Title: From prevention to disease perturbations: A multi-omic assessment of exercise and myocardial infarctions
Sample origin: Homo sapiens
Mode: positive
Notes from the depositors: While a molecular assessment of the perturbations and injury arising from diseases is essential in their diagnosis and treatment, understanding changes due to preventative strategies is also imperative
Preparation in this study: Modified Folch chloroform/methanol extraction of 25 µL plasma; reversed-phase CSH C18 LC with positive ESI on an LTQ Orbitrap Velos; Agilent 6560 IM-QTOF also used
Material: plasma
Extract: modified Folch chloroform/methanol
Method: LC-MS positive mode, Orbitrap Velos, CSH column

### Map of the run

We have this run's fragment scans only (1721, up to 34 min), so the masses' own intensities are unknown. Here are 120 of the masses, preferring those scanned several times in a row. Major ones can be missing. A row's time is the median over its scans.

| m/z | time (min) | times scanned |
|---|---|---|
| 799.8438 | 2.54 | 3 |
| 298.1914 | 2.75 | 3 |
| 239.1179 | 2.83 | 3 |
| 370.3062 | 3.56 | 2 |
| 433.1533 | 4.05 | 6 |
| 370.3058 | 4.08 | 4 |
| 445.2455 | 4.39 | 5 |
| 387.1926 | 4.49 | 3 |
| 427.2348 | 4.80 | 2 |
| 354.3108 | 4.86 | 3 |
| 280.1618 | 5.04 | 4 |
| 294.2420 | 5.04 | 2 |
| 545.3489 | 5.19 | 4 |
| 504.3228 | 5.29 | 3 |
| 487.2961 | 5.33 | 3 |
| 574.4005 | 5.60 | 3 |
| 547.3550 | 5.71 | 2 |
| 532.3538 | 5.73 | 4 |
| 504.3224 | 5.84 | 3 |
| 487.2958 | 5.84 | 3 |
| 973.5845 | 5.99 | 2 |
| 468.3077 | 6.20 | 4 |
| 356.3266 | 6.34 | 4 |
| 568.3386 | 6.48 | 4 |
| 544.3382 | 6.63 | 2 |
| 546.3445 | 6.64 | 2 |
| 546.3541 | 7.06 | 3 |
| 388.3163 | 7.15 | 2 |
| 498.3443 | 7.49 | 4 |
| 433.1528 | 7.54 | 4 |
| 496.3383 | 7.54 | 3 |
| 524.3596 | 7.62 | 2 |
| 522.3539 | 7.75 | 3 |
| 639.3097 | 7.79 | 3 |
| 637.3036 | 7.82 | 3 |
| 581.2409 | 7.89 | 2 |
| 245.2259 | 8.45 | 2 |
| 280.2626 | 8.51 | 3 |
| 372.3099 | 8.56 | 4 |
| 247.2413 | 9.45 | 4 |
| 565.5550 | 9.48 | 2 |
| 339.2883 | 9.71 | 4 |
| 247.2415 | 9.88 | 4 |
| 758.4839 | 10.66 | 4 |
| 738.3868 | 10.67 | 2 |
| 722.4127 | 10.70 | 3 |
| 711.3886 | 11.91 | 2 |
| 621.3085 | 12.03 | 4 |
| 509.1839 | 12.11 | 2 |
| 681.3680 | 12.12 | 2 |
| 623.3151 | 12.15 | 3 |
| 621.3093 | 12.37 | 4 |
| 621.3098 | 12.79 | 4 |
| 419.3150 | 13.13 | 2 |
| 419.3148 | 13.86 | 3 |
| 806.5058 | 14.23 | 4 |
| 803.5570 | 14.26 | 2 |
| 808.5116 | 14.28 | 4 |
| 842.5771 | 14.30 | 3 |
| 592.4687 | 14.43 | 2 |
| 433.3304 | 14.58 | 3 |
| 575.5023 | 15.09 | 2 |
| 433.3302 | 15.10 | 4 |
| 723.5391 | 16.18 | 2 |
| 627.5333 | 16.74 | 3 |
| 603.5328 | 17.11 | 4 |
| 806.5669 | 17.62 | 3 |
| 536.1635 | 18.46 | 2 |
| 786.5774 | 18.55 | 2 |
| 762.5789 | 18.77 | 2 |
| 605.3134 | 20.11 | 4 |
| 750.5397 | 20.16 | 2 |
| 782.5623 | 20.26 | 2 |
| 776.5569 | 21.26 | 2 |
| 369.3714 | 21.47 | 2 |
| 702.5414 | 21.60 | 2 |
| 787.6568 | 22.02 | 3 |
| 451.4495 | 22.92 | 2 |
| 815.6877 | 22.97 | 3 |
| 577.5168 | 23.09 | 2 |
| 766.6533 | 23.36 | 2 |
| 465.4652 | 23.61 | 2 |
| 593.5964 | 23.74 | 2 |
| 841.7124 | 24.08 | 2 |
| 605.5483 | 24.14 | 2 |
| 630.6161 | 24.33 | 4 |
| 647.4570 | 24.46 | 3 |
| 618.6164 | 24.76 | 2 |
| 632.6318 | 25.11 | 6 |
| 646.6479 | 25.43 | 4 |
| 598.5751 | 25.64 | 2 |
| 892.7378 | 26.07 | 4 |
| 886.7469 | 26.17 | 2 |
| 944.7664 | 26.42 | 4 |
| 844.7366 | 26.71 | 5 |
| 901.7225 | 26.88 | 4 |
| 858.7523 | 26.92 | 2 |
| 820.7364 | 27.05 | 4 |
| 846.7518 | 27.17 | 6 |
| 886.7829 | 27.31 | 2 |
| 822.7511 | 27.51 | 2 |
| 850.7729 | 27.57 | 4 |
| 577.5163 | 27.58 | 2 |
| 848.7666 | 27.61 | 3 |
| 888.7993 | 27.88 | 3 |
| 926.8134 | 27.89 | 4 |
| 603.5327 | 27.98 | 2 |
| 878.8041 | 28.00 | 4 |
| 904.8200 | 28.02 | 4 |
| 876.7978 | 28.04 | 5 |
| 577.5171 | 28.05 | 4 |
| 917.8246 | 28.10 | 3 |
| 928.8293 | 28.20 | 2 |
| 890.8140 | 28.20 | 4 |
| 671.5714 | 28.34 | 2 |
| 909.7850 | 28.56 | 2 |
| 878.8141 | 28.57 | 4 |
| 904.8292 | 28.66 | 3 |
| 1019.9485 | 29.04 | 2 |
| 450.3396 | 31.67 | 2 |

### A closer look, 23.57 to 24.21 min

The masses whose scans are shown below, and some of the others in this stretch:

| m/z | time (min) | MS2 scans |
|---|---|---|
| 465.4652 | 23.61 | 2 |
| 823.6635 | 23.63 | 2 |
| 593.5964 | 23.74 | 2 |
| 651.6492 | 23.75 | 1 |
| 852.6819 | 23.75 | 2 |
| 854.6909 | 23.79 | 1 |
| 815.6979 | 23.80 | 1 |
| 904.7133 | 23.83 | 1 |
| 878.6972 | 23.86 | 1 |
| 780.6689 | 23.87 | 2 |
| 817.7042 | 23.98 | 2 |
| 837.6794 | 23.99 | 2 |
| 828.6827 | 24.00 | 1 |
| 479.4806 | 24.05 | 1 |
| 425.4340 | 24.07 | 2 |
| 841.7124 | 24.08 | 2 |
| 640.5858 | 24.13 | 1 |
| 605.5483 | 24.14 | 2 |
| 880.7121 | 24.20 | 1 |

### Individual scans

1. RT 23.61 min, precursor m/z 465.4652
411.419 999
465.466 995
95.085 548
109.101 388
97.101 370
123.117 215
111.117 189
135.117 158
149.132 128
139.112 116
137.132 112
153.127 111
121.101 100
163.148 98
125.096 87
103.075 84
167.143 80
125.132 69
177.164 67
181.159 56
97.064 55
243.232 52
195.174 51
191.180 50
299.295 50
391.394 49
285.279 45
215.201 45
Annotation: Formula only (level 4): ion C31H61O2+; adduct uncertain.
Fragment ions:
  95.085 C7H11+
  97.064 C6H9O+
  97.101 C7H13+
  103.075 C5H11O2+
  109.101 C8H13+
  111.117 C8H15+
  121.101 C9H13+
  123.117 C9H15+
  125.096 C8H13O+
  125.132 C9H17+
  135.117 C10H15+
  137.132 C10H17+
  139.112 C9H15O+
  149.132 C11H17+
  153.127 C10H17O+
  163.148 C12H19+
  167.143 C11H19O+
  177.164 C13H21+
  181.159 C12H21O+
  191.180 C14H23+
  195.174 C13H23O+
  215.201 C13H27O2+
  243.232 C15H31O2+
  285.279 C18H37O2+
  299.295 C19H39O2+
  391.394 C27H51O+ loss of C4H10O
  411.419 C27H55O2+ loss of C4H6
  465.466 C31H61O2+ (precursor)

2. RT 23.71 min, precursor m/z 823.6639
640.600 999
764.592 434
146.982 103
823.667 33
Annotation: Ion C46H93N2NaO6P+, likely [M+Na]+ of C46H93N2O6P; structure open. Estimated probability 0.92. Class: Sphingolipids.
Fragment ions:
  146.982 C2H5NaO4P+
  764.592 C43H84NNaO6P+ loss of C3H9N
  823.667 C46H93N2NaO6P+ (precursor)

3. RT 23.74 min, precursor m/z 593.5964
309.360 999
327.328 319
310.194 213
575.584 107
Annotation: Ion formula probably C38H77N2O2+. A better scan would help confirm this. Much of the strong signal is not assigned to this ion.

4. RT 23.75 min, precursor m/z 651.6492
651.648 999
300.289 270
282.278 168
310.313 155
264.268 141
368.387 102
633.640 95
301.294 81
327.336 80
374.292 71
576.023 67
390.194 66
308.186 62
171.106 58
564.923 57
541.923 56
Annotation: Likely inorganic or metal-containing ion. A better scan would help confirm this. Estimated probability 0.78.

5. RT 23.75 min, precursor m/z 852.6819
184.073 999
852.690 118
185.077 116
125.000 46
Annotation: [M+H]+ of PC O-42:4, C50H94NO7P (rule-based lipid annotation). Only the total of carbons and double bonds is known.
Fragment ions:
  125.000 C2H6O4P+
  184.073 C5H15NO4P+
  852.690 C50H95NO7P+ (precursor)

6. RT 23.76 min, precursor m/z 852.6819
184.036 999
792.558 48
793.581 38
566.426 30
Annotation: Ion formula probably C50H95NO7P+. A better scan would help confirm this.

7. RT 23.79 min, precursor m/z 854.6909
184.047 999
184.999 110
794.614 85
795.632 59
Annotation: Ion formula probably C50H95NO7P+. The selected precursor is its M+2 isotope peak.

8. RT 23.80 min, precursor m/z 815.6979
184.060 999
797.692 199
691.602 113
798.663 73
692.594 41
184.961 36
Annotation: Ion formula probably C47H96N2O6P+.

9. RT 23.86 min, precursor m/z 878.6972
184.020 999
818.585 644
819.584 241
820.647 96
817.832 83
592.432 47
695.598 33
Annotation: Ion formula probably C52H97NO7P+. Much of the strong signal is not assigned to this ion.

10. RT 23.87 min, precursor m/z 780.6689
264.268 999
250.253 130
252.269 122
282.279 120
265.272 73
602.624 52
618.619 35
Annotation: Ion C47H90NO7+, likely [M+H-H2O]+ of C47H91NO8; structure open. Estimated probability 0.99. Class: Sphingolipids.
Fragment ions:
  250.253 C17H32N+
  252.269 C17H34N+
  264.268 C18H34N+
  282.279 C18H36NO+
  602.624 C41H80NO+

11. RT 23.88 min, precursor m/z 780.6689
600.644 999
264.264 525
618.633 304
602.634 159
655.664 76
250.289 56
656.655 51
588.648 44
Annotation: Probably HexCer 41:1;O2, C47H91NO8, as [M+H-H2O]+. Estimated probability 0.85.
Fragment ions:
  600.644 C42H82N+
  656.655 C41H86NO4+

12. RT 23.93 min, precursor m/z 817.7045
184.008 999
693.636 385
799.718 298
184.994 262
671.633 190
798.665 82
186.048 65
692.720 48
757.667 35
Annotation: Ion formula probably C47H96N2O6P+. The selected precursor is its M+2 isotope peak.

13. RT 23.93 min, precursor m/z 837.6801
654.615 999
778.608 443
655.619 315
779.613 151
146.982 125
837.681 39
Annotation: Ion C47H95N2NaO6P+, likely [M+Na]+ of C47H95N2O6P; structure open. Estimated probability 0.99. Class: Sphingolipids.
Fragment ions:
  146.982 C2H5NaO4P+
  778.608 C44H86NNaO6P+ loss of C3H9N
  837.681 C47H95N2NaO6P+ (precursor)

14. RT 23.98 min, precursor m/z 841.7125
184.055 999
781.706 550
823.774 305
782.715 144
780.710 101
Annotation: Composition C49H98N2O6P+; not identified further. A better scan would help confirm this. Much of the strong signal is not assigned to this ion.

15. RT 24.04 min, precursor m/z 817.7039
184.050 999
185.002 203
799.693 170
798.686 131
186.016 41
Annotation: Ion formula probably C47H96N2O6P+. The selected precursor is its M+2 isotope peak. Estimated probability 0.75.

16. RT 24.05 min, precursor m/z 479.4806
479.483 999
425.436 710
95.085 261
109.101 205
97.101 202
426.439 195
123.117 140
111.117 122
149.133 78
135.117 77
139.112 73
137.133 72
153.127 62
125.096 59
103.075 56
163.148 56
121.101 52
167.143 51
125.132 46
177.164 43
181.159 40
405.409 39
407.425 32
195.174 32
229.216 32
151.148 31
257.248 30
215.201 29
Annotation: Ion formula probably C32H63O2+. Estimated probability 0.58.
Fragment ions:
  95.085 C7H11+
  97.101 C7H13+
  103.075 C5H11O2+
  109.101 C8H13+
  111.117 C8H15+
  121.101 C9H13+
  123.117 C9H15+
  125.096 C8H13O+
  125.132 C9H17+
  135.117 C10H15+
  137.133 C10H17+
  139.112 C9H15O+
  149.133 C11H17+
  151.148 C11H19+
  153.127 C10H17O+
  163.148 C12H19+
  167.143 C11H19O+
  177.164 C13H21+
  181.159 C12H21O+
  195.174 C13H23O+
  215.201 C13H27O2+
  229.216 C14H29O2+
  257.248 C16H33O2+
  405.409 C28H53O+ loss of C4H10O
  407.425 C28H55O+ loss of C4H8O
  425.436 C28H57O2+ loss of C4H6
  479.483 C32H63O2+ (precursor)

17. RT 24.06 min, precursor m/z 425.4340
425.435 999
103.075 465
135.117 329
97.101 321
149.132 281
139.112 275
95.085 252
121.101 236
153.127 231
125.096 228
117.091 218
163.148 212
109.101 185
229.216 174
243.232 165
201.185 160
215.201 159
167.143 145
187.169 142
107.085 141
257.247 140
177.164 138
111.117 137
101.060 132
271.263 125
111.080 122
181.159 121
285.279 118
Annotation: Composition C28H57O2+; not identified further. Estimated probability 0.98.
Fragment ions:
  95.085 C7H11+
  97.101 C7H13+
  101.060 C5H9O2+
  103.075 C5H11O2+
  107.085 C8H11+
  109.101 C8H13+
  111.080 C7H11O+
  111.117 C8H15+
  117.091 C6H13O2+
  121.101 C9H13+
  125.096 C8H13O+
  135.117 C10H15+
  139.112 C9H15O+
  149.132 C11H17+
  153.127 C10H17O+
  163.148 C12H19+
  167.143 C11H19O+
  177.164 C13H21+
  181.159 C12H21O+
  187.169 C11H23O2+
  201.185 C12H25O2+
  215.201 C13H27O2+
  229.216 C14H29O2+
  243.232 C15H31O2+
  257.247 C16H33O2+
  271.263 C17H35O2+
  285.279 C18H37O2+
  425.435 C28H57O2+ (precursor)

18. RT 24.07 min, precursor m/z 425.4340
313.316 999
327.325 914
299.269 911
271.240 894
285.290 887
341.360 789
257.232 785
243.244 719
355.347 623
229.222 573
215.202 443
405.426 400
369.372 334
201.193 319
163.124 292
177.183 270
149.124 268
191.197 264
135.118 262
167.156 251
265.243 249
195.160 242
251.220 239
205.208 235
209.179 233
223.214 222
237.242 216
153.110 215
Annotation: Ion formula probably C28H57O2+. Much of the strong signal is not assigned to this ion.

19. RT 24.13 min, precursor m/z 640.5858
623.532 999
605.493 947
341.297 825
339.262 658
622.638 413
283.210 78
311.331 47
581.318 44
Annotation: Composition C39H78NO5+; not identified further. Much of the strong signal is not assigned to this ion.

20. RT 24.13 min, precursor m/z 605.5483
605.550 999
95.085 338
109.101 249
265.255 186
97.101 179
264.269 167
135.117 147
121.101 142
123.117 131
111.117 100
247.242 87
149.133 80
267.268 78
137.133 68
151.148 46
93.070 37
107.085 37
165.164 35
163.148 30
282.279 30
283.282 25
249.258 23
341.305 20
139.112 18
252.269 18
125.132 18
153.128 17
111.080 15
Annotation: Ion C39H73O4+, likely [M+H-H2O]+ of C39H74O5; structure open. Estimated probability 0.94. Class: Glycerolipids.
Fragment ions:
  93.070 C7H9+
  95.085 C7H11+
  97.101 C7H13+
  107.085 C8H11+
  109.101 C8H13+
  111.080 C7H11O+
  111.117 C8H15+
  121.101 C9H13+
  123.117 C9H15+
  125.132 C9H17+
  135.117 C10H15+
  137.133 C10H17+
  139.112 C9H15O+
  149.133 C11H17+
  151.148 C11H19+
  153.128 C10H17O+
  163.148 C12H19+
  165.164 C12H21+
  247.242 C18H31+
  249.258 C18H33+
  267.268 C18H35O+
  341.305 C21H41O3+
  605.550 C39H73O4+ (precursor)

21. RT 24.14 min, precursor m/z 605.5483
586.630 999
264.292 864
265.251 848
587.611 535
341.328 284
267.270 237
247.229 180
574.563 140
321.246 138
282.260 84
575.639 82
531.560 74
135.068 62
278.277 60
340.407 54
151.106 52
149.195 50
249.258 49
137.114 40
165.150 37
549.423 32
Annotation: Ion formula probably C39H73O4+. A better scan would help confirm this.

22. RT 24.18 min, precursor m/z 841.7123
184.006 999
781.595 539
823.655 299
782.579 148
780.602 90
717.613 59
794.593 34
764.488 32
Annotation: Probably SM 44:2;O2, C49H97N2O6P, as [M+H]+. A better scan would help confirm this. Estimated probability 0.75.
Fragment ions:
  717.613 C42H86O6P+

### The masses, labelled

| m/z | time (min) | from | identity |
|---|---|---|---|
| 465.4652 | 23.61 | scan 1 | C31H61O2+ |
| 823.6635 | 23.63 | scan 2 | probably C46H93N2O6P [M+Na]+ |
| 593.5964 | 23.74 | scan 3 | tentatively C38H77N2O2+ (the spectrum may be mixed) |
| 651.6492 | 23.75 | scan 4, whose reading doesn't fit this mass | unknown |
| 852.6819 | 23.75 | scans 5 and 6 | PC O-42:4, C50H94NO7P [M+H]+ |
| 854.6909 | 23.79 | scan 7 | perhaps an isotope peak of C50H95NO7P+ |
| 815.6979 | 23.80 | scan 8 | tentatively C47H96N2O6P+ |
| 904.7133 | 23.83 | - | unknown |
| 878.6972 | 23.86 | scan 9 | tentatively C52H97NO7P+ (the spectrum may be mixed) |
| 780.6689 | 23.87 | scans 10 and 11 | likely HexCer 41:1;O2, C47H91NO8 [M+H-H2O]+ |
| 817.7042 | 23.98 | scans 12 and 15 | perhaps an isotope peak of C47H96N2O6P+ |
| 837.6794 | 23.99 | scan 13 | probably C47H95N2O6P [M+Na]+ |
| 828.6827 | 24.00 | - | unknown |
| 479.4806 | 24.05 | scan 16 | tentatively C32H63O2+ |
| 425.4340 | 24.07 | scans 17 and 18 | C28H57O2+ |
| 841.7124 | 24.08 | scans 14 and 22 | likely SM 44:2;O2, C49H97N2O6P [M+H]+ |
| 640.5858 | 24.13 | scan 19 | probably C39H78NO5+ (the spectrum may be mixed) |
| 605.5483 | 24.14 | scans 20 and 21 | probably C39H74O5 [M+H-H2O]+ |
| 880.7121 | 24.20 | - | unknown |